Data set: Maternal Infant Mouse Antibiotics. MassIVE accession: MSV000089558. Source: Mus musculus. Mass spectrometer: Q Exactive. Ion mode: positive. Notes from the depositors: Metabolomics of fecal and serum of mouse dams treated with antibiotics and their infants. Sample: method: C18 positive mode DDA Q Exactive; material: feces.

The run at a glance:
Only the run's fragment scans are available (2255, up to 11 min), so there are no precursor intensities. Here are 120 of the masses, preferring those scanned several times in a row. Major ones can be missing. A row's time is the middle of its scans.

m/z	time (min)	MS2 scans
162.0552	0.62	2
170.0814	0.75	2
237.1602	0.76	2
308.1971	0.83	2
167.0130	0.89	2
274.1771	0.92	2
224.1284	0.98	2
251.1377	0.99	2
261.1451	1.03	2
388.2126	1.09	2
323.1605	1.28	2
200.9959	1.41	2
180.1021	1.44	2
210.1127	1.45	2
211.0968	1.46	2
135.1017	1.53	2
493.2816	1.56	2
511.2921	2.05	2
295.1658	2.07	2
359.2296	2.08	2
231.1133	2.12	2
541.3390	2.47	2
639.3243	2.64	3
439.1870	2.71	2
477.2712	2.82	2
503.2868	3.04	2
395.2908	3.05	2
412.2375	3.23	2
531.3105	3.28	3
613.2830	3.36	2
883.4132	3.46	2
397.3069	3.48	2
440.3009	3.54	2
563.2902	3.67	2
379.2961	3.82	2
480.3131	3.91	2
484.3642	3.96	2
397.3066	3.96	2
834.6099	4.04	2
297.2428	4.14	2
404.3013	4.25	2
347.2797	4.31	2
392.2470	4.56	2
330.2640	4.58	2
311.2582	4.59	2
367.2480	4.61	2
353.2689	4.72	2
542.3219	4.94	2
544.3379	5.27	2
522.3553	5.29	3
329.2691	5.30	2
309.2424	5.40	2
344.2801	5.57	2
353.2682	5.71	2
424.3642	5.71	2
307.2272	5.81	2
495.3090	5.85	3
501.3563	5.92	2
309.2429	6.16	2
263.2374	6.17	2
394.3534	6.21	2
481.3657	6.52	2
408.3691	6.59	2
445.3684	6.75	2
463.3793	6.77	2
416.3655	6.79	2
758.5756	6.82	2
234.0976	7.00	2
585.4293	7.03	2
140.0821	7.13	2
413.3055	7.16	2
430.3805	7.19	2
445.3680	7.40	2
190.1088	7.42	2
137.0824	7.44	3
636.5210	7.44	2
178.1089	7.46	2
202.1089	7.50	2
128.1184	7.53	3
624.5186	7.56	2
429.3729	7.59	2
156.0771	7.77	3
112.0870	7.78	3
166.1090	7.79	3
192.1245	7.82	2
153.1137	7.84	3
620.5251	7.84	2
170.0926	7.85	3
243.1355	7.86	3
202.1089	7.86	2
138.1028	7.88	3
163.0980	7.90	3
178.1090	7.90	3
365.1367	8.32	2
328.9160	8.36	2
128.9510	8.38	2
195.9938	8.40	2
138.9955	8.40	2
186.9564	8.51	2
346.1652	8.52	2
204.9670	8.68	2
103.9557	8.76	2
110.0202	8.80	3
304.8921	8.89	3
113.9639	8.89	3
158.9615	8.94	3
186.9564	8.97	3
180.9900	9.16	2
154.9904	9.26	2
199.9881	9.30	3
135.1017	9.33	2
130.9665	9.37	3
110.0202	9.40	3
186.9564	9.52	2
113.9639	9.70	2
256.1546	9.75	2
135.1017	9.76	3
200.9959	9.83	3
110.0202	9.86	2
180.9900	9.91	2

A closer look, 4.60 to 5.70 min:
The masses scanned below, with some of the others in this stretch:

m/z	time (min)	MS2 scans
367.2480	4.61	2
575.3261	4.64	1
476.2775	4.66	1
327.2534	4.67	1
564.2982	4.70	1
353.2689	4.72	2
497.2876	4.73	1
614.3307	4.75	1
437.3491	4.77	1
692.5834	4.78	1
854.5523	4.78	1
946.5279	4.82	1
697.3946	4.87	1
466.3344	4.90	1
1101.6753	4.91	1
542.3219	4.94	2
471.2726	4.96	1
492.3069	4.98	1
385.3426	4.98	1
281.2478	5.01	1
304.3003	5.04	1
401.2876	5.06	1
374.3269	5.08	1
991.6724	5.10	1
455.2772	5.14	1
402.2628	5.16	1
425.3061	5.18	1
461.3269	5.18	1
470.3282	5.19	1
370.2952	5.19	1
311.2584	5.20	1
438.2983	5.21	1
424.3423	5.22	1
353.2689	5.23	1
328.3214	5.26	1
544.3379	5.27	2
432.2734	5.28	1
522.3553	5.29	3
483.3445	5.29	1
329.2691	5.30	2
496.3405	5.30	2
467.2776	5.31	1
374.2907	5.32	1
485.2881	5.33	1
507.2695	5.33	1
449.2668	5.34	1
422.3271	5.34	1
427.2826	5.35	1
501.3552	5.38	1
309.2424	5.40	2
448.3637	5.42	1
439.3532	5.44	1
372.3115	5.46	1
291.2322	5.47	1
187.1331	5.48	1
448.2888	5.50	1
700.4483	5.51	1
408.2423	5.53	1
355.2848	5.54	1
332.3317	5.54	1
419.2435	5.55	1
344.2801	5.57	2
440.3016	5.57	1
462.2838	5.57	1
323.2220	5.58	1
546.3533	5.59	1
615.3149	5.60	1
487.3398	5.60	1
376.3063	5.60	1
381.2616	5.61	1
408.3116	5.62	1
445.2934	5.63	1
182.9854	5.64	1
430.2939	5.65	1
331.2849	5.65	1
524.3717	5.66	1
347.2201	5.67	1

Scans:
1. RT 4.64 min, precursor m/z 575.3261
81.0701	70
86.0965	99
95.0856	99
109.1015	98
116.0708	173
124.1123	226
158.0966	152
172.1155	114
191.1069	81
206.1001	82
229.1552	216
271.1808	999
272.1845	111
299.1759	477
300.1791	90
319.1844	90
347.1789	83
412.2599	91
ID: Low-mass fragments fit 158.0966 C11H12N+, 124.1123 C8H14N+, 116.0708 C5H10NO2+, 109.1015 C8H13+, 95.0856 C7H11+, 86.0965 C5H12N+, 81.0701 C6H9+.

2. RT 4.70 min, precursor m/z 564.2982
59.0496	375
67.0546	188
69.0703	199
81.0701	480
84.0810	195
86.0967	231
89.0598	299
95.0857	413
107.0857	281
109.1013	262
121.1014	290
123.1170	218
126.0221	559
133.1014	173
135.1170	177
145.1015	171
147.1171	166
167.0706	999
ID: Low-mass fragments fit 167.0706 C9H11O3+, 147.1171 C11H15+, 145.1015 C11H13+, 135.1170 C10H15+, 133.1014 C10H13+, 123.1170 C9H15+, 109.1013 C8H13+, 107.0857 C8H11+, 95.0857 C7H11+, 89.0598 C4H9O2+, 86.0967 C5H12N+, 84.0810 C5H10N+, 81.0701 C6H9+, 69.0703 C5H9+, 67.0546 C5H7+, 59.0496 C3H7O+. Candidate ion formulas, none certain: C30H46NO7S+, score 0.19.

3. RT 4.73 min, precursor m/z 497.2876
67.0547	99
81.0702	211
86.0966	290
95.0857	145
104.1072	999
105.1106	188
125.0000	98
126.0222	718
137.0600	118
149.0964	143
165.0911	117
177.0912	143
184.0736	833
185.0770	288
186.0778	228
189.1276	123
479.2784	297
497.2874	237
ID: Losses from the precursor: H2O to 479.2784. Low-mass fragments fit 149.0964 C10H13O+, 137.0600 C8H9O2+, 104.1072 C5H14NO+, 95.0857 C7H11+, 86.0966 C5H12N+, 81.0702 C6H9+, 67.0547 C5H7+.

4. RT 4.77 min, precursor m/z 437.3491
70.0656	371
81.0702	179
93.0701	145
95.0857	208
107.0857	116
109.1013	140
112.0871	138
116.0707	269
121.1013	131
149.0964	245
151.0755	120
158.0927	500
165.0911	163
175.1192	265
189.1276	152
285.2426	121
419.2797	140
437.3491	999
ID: Tentatively the lipid FA 18:2 amide of arginine (C24H44N4O3, [M+H]+).
Peak assignments:
70.0656 C4H8N+
81.0702 C6H9+
93.0701 C7H9+
95.0857 C7H11+
107.0857 C8H11+
109.1013 C8H13+
112.0871 C5H10N3+
116.0707 C5H10NO2+
149.0964 C10H13O+
151.0755 C9H11O2+
158.0927 C6H12N3O2+
165.0911 C10H13O2+
175.1192 C6H15N4O2+
189.1276 C13H17O+
285.2426 C17H33O3+
437.3491 precursor

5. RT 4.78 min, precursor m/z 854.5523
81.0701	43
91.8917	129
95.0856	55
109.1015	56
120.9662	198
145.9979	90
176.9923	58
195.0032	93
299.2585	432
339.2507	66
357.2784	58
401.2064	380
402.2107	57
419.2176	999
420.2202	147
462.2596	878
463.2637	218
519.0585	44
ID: Low-mass fragments fit 109.1015 C8H13+, 95.0856 C7H11+.

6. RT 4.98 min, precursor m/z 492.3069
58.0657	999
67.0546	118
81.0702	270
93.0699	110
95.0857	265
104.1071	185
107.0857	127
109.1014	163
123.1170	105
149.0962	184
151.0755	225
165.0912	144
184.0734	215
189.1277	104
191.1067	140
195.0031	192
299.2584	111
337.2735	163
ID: Low-mass fragments fit 165.0912 C10H13O2+, 149.0962 C10H13O+, 123.1170 C9H15+, 109.1014 C8H13+, 107.0857 C8H11+, 104.1071 C5H14NO+, 95.0857 C7H11+, 93.0699 C7H9+, 81.0702 C6H9+, 67.0546 C5H7+, 58.0657 C3H8N+. Candidate ion formulas, none certain: C26H42N3O6+, score 0.41.

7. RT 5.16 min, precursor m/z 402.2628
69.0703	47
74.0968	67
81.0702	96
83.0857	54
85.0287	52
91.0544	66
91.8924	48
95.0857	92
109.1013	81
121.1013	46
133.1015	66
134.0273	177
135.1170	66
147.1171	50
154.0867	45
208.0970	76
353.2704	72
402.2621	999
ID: Tentative composition C22H37NNaO4+. This ion alone may not settle the call.
Peak assignments:
69.0703 C5H9+
74.0968 C4H12N+
81.0702 C6H9+
83.0857 C6H11+
85.0287 C4H5O2+
91.0544 C7H7+
95.0857 C7H11+
109.1013 C8H13+
133.1015 C10H13+
135.1170 C10H15+
147.1171 C11H15+
154.0867 C8H12NO2+
208.0970 C11H14NO3+
402.2621 precursor

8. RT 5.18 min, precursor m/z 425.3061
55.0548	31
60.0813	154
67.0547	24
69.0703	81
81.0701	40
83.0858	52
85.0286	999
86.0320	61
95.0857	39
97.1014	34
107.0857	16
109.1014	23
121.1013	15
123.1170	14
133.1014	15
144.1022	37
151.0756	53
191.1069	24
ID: Low-mass fragments fit 151.0756 C9H11O2+, 85.0286 C4H5O2+, 83.0858 C6H11+, 69.0703 C5H9+, 60.0813 C3H10N+.

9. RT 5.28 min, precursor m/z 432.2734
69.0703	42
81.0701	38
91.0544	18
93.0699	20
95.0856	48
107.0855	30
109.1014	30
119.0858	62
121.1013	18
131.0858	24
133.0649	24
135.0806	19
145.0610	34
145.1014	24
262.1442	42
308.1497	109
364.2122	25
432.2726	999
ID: Tentative composition C23H39NNaO5+. This ion alone may not settle the call.
Peak assignments:
69.0703 C5H9+
81.0701 C6H9+
91.0544 C7H7+
93.0699 C7H9+
95.0856 C7H11+
107.0855 C8H11+
109.1014 C8H13+
119.0858 C9H11+
131.0858 C10H11+
133.0649 C9H9O+
135.0806 C9H11O+
145.1014 C11H13+
262.1442 C15H20NO3+
432.2726 precursor

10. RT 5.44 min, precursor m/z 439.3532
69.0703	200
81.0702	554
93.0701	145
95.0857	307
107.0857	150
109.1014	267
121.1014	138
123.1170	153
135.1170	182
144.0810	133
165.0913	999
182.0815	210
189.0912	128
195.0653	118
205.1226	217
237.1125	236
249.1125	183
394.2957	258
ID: Tentative composition C25H47N2O4+. A better scan would help confirm this.
Peak assignments:
69.0703 C5H9+
81.0702 C6H9+
93.0701 C7H9+
95.0857 C7H11+
107.0857 C8H11+
109.1014 C8H13+
123.1170 C9H15+
135.1170 C10H15+
144.0810 C10H10N+
165.0913 C10H13O2+
182.0815 C9H12NO3+
189.0912 C12H13O2+
195.0653 C10H11O4+
205.1226 C13H17O2+
237.1125 C13H17O4+
394.2957 C23H40NO4+ loss of C2H7N

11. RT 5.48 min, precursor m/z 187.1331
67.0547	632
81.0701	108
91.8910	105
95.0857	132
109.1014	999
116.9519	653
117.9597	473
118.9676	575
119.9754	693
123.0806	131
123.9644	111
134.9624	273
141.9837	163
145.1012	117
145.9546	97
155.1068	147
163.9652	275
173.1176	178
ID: C10H19O3+; most likely C10H18O3 as [M+H]+. No structure assigned. Some main peaks are unassigned, so the spectrum may be mixed.

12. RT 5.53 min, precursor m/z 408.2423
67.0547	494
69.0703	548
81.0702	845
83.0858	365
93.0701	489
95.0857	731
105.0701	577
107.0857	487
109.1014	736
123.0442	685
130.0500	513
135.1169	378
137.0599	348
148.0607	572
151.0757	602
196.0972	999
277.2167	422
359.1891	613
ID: Tentative composition C19H38NO6S+. A better scan would help confirm this.
Peak assignments:
67.0547 C5H7+
69.0703 C5H9+
81.0702 C6H9+
83.0858 C6H11+
93.0701 C7H9+
95.0857 C7H11+
105.0701 C8H9+
107.0857 C8H11+
109.1014 C8H13+
123.0442 C7H7O2+
135.1169 C10H15+
137.0599 C8H9O2+
151.0757 C9H11O2+
196.0972 C10H14NO3+
277.2167 C18H29O2+
359.1891 C18H31O5S+

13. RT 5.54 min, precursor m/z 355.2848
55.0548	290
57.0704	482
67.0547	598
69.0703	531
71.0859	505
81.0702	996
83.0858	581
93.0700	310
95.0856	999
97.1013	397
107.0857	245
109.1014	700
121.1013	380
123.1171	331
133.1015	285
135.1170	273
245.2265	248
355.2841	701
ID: C21H39O4+; most likely C21H38O4 as [M+H]+. No structure assigned.
Peak assignments:
55.0548 C4H7+
57.0704 C4H9+
67.0547 C5H7+
69.0703 C5H9+
71.0859 C5H11+
81.0702 C6H9+
83.0858 C6H11+
93.0700 C7H9+
95.0856 C7H11+
97.1013 C7H13+
107.0857 C8H11+
109.1014 C8H13+
123.1171 C9H15+
133.1015 C10H13+
135.1170 C10H15+
245.2265 C18H29+
355.2841 precursor

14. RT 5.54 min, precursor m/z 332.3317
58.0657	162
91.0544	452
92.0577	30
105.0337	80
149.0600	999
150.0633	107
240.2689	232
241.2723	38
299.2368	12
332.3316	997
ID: Composition C23H42N+; not identified further.

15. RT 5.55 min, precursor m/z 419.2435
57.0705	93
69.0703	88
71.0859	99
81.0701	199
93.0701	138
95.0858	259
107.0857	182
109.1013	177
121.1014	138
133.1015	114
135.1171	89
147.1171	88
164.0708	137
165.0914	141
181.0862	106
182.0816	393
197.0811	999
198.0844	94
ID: Tentative composition C24H35O6+.
Peak assignments:
57.0705 C4H9+
69.0703 C5H9+
71.0859 C5H11+
81.0701 C6H9+
93.0701 C7H9+
95.0858 C7H11+
107.0857 C8H11+
109.1013 C8H13+
133.1015 C10H13+
135.1171 C10H15+
147.1171 C11H15+
165.0914 C10H13O2+
181.0862 C10H13O3+
197.0811 C10H13O4+

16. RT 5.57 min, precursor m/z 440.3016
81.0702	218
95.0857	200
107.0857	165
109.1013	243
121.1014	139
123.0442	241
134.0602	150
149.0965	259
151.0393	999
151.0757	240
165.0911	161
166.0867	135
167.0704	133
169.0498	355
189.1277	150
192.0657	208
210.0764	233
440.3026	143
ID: Tentative composition C24H42NO6+.
Peak assignments:
81.0702 C6H9+
95.0857 C7H11+
107.0857 C8H11+
109.1013 C8H13+
123.0442 C7H7O2+
134.0602 C8H8NO+
149.0965 C10H13O+
151.0393 C8H7O3+
151.0757 C9H11O2+
165.0911 C10H13O2+
166.0867 C9H12NO2+
167.0704 C9H11O3+
169.0498 C8H9O4+
189.1277 C13H17O+
192.0657 C10H10NO3+
210.0764 C10H12NO4+
440.3026 precursor

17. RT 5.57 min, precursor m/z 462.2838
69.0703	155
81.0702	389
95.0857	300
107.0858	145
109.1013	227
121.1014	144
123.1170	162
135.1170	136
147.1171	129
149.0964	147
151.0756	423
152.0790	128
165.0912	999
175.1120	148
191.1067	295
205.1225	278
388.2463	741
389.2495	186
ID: Low-mass fragments fit 165.0912 C10H13O2+, 151.0756 C9H11O2+, 149.0964 C10H13O+, 147.1171 C11H15+, 135.1170 C10H15+, 123.1170 C9H15+, 109.1013 C8H13+, 107.0858 C8H11+, 95.0857 C7H11+, 81.0702 C6H9+, 69.0703 C5H9+.

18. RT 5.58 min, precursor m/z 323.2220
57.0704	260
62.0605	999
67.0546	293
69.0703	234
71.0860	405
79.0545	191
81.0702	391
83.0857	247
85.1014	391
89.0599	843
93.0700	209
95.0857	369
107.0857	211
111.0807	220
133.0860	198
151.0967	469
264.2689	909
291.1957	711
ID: Composition C19H31O4+; not identified further.
Peak assignments:
57.0704 C4H9+
67.0546 C5H7+
69.0703 C5H9+
71.0860 C5H11+
79.0545 C6H7+
81.0702 C6H9+
83.0857 C6H11+
85.1014 C6H13+
93.0700 C7H9+
95.0857 C7H11+
107.0857 C8H11+
111.0807 C7H11O+
151.0967 C6H15O4+
291.1957 C18H27O3+ loss of CH4O

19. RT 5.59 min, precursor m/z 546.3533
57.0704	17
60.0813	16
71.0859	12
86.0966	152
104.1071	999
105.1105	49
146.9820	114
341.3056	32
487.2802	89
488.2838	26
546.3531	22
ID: C26H54NNaO7P+; most likely C26H54NO7P as [M+Na]+. No structure assigned. Class: Glycerophospholipids.
Peak assignments:
86.0966 C5H12N+
104.1071 C5H14NO+
146.9820 C2H5NaO4P+
487.2802 C23H45NaO7P+ loss of C3H9N
546.3531 precursor

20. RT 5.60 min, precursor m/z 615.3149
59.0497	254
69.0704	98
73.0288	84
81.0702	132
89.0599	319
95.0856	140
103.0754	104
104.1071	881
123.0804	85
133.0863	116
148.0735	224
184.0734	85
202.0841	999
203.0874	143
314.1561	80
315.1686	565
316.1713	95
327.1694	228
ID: C33H44N4NaO6+; most likely C33H44N4O6 as [M+Na]+. No structure assigned. Class: Tetrapyrroles and derivatives. A better scan would help confirm this.
Peak assignments:
59.0497 C3H7O+
69.0704 C5H9+
73.0288 C3H5O2+
81.0702 C6H9+
95.0856 C7H11+
103.0754 C5H11O2+
104.1071 C5H14NO+
123.0804 C8H11O+
148.0735 C7H11NNaO+
202.0841 C10H13NNaO2+
315.1686 C16H24N2NaO3+
327.1694 C17H24N2NaO3+
Candidates for C33H44N4O6 [M+Na]+, with the chance of each:
C=CC1=C(C)C(Cc2[nH]c(CC3=C(CCC(=O)O)C(C)C(=CC4NC(=O)C(C)C4CC)N3)c(CCC(=O)O)c2C)NC1=O 12%
something else 88%

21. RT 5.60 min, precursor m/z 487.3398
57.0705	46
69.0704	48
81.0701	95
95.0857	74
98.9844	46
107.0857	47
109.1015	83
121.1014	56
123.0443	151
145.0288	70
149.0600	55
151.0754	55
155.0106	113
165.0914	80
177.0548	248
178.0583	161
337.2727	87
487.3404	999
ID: Tentative composition C28H48NaO5+. A better scan would help confirm this.
Peak assignments:
57.0705 C4H9+
69.0704 C5H9+
81.0701 C6H9+
95.0857 C7H11+
107.0857 C8H11+
109.1015 C8H13+
123.0443 C7H7O2+
145.0288 C9H5O2+
149.0600 C9H9O2+
151.0754 C9H11O2+
165.0914 C10H13O2+
177.0548 C10H9O3+
337.2727 C19H38NaO3+
487.3404 precursor

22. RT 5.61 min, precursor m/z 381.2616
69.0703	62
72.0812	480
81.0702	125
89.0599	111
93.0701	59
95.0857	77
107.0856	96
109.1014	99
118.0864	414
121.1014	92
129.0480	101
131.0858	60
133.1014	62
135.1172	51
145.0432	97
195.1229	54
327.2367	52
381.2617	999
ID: Composition C20H38NaO5+; not identified further. This ion alone may not settle the call.

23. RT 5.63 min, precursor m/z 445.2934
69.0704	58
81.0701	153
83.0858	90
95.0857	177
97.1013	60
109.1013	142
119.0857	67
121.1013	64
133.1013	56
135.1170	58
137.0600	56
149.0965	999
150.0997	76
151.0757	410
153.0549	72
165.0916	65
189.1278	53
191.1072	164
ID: Tentative composition C22H46KO6+. This ion alone may not settle the call.
Peak assignments:
69.0704 C5H9+
81.0701 C6H9+
83.0858 C6H11+
95.0857 C7H11+
97.1013 C7H13+
109.1013 C8H13+
119.0857 C9H11+
133.1013 C10H13+
135.1170 C10H15+
137.0600 C8H9O2+
149.0965 C10H13O+
151.0757 C9H11O2+
165.0916 C10H13O2+
189.1278 C13H17O+

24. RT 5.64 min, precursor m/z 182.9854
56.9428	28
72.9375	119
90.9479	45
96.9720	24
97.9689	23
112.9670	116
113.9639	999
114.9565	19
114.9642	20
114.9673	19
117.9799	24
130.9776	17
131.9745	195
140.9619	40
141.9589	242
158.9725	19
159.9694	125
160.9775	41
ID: Likely inorganic or metal-containing ion.

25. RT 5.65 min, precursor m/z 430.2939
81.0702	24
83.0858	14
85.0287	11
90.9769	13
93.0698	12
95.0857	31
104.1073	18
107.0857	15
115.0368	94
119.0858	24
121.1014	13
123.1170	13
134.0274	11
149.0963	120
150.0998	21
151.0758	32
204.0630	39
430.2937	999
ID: Tentative composition C24H41NNaO4+. This ion alone may not settle the call.
Peak assignments:
81.0702 C6H9+
83.0858 C6H11+
85.0287 C4H5O2+
93.0698 C7H9+
95.0857 C7H11+
104.1073 C5H14NO+
107.0857 C8H11+
115.0368 C3H8NaO3+
119.0858 C9H11+
123.1170 C9H15+
149.0963 C10H13O+
151.0758 C9H11O2+
204.0630 C9H11NNaO3+
430.2937 precursor

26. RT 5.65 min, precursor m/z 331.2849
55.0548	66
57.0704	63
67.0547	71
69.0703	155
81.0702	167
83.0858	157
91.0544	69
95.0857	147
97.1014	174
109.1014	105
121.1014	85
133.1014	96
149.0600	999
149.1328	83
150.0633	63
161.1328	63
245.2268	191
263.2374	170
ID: C19H39O4+; most likely C19H38O4 as [M+H]+. No structure assigned. Class: Fatty Acyls.
Peak assignments:
55.0548 C4H7+
57.0704 C4H9+
67.0547 C5H7+
69.0703 C5H9+
81.0702 C6H9+
83.0858 C6H11+
91.0544 C7H7+
95.0857 C7H11+
97.1014 C7H13+
109.1014 C8H13+
133.1014 C10H13+
149.1328 C11H17+
161.1328 C12H17+
245.2268 C18H29+
263.2374 C18H31O+
Candidates for C19H38O4 [M+H]+, with the chance of each:
methyl 9,18-dihydroxyoctadecanoate, COC(=O)CCCCCCCC(O)CCCCCCCCCO 14%
methyl 10,18-dihydroxyoctadecanoate, COC(=O)CCCCCCCCC(O)CCCCCCCCO 13%
methyl 9,10-dihydroxyoctadecanoate, CCCCCCCCC(O)C(O)CCCCCCCC(=O)OC 4%
something else 69%

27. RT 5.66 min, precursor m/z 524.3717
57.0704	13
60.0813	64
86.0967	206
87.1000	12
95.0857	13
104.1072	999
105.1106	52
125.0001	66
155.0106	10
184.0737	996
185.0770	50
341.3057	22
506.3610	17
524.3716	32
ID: Comes out with scan 19, and the two masses fit one molecule, C26H54NO7P, as [M+Na]+ there and [M+H]+ here. Lipid: LPC 18:0 (C26H54NO7P, [M+H]+).
Peak assignments:
60.0813 C3H10N+
86.0967 C5H12N+
104.1072 C5H14NO+
125.0001 C2H6O4P+
184.0737 C5H15NO4P+
524.3716 precursor

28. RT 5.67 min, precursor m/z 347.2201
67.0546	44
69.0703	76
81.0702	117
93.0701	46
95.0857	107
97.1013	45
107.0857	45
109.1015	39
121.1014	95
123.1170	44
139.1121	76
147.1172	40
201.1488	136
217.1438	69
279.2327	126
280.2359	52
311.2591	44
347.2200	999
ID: Tentative composition C19H32NaO4+.
Peak assignments:
67.0546 C5H7+
69.0703 C5H9+
81.0702 C6H9+
93.0701 C7H9+
95.0857 C7H11+
97.1013 C7H13+
107.0857 C8H11+
109.1015 C8H13+
123.1170 C9H15+
139.1121 C9H15O+
147.1172 C11H15+
201.1488 C11H21O3+
217.1438 C11H21O4+
279.2327 C18H31O2+ loss of CHNaO2
347.2200 precursor

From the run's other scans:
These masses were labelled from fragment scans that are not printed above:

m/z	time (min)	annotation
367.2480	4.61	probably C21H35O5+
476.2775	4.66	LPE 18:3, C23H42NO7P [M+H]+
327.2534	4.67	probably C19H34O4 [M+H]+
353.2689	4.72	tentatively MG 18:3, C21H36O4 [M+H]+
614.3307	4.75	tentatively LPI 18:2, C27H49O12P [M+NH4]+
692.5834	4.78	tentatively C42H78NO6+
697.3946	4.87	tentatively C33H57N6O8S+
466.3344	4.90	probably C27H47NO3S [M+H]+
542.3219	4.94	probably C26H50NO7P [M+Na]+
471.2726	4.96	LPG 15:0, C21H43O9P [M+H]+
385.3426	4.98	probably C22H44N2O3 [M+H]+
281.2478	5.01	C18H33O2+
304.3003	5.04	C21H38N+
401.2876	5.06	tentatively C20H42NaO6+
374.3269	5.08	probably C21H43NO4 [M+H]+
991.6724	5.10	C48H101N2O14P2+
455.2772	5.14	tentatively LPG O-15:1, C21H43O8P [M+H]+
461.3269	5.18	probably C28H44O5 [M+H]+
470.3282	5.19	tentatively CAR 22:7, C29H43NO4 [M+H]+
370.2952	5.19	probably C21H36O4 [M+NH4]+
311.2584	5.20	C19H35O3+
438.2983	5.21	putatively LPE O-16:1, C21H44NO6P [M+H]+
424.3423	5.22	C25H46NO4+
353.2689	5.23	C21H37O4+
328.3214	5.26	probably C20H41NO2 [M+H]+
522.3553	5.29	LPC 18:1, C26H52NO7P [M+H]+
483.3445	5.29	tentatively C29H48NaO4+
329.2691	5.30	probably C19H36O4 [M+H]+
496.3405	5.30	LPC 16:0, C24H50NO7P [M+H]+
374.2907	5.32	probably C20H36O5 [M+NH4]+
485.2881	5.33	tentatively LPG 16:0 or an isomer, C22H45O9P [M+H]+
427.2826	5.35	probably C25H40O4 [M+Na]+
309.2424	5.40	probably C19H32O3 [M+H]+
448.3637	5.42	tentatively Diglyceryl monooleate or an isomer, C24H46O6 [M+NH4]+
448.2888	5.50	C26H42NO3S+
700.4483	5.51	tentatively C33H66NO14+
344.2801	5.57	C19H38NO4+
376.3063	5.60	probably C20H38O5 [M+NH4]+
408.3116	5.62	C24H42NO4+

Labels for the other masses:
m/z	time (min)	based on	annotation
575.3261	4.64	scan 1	unknown
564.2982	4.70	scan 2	unknown
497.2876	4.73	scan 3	unknown
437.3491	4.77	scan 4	tentatively FA 18:2 amide of arginine, C24H44N4O3 [M+H]+
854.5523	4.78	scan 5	unknown
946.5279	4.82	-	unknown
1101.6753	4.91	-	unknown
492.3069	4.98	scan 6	unknown
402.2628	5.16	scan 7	tentatively C22H37NNaO4+
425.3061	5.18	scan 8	unknown
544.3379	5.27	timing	probably [M+Na]+ of the molecule that gives 522.3553 (LPC 18:1)
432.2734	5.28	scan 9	tentatively C23H39NNaO5+
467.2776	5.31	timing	probably [M+H-H2O]+ of the molecule that gives 485.2881 (tentatively LPG 16:0 or an isomer)
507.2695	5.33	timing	probably [M+Na]+ of the molecule that gives 485.2881 (tentatively LPG 16:0 or an isomer)
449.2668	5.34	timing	probably [M+H-2H2O]+ of the molecule that gives 485.2881 (tentatively LPG 16:0 or an isomer)
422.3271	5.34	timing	probably [M+NH4]+ of the molecule that gives 427.2826 (C25H40O4)
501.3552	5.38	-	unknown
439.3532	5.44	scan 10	tentatively C25H47N2O4+
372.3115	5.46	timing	probably [M+NH4]+ of the molecule that gives 355.2848 (C21H38O4)
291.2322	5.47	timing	probably [M+H-H2O]+ of the molecule that gives 309.2424 (C19H32O3)
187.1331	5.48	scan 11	probably C10H18O3 [M+H]+ (the spectrum may be mixed)
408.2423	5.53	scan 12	tentatively C19H38NO6S+
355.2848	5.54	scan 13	probably C21H38O4 [M+H]+
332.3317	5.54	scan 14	probably C23H42N+
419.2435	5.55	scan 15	tentatively C24H35O6+
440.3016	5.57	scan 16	tentatively C24H42NO6+
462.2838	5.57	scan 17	unknown
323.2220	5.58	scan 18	C19H31O4+
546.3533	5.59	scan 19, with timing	probably [M+Na]+ of the molecule that gives 524.3717 (LPC 18:0)
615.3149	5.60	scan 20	probably C33H44N4O6 [M+Na]+
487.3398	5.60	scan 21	tentatively C28H48NaO5+
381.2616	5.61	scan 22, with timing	probably [M+Na]+ of the molecule that gives 376.3063 (C20H38O5)
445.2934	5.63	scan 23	tentatively C22H46KO6+
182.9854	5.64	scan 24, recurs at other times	probably an inorganic or metal-containing ion (perhaps background, or a peak's tail)
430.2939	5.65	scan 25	tentatively C24H41NNaO4+
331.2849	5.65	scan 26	probably C19H38O4 [M+H]+
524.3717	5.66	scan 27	LPC 18:0, C26H54NO7P [M+H]+
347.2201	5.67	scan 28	tentatively C19H32NaO4+

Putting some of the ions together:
- At 5.29 min, 2 masses probably come from one molecule, LPC 18:1 (C26H52NO7P): 522.3553 [M+H]+ and 544.3379 [M+Na]+.
- At 5.33 min, 4 masses probably come from one molecule, tentatively LPG 16:0 or an isomer (C22H45O9P): 485.2881 [M+H]+, 507.2695 [M+Na]+, 467.2776 [M+H-H2O]+ and 449.2668 [M+H-2H2O]+.
- At 5.35 min, 2 masses probably come from one molecule, C25H40O4: 427.2826 [M+Na]+ and 422.3271 [M+NH4]+.
- At 5.40 min, 2 masses probably come from one molecule, C19H32O3: 309.2424 [M+H]+ and 291.2322 [M+H-H2O]+.
- At 5.54 min, 2 masses probably come from one molecule, C21H38O4: 355.2848 [M+H]+ and 372.3115 [M+NH4]+.
- At 5.60 min, 2 masses probably come from one molecule, C20H38O5: 376.3063 [M+NH4]+ and 381.2616 [M+Na]+.
- At 5.66 min, 2 masses probably come from one molecule, LPC 18:0 (C26H54NO7P): 524.3717 [M+H]+ and 546.3533 [M+Na]+.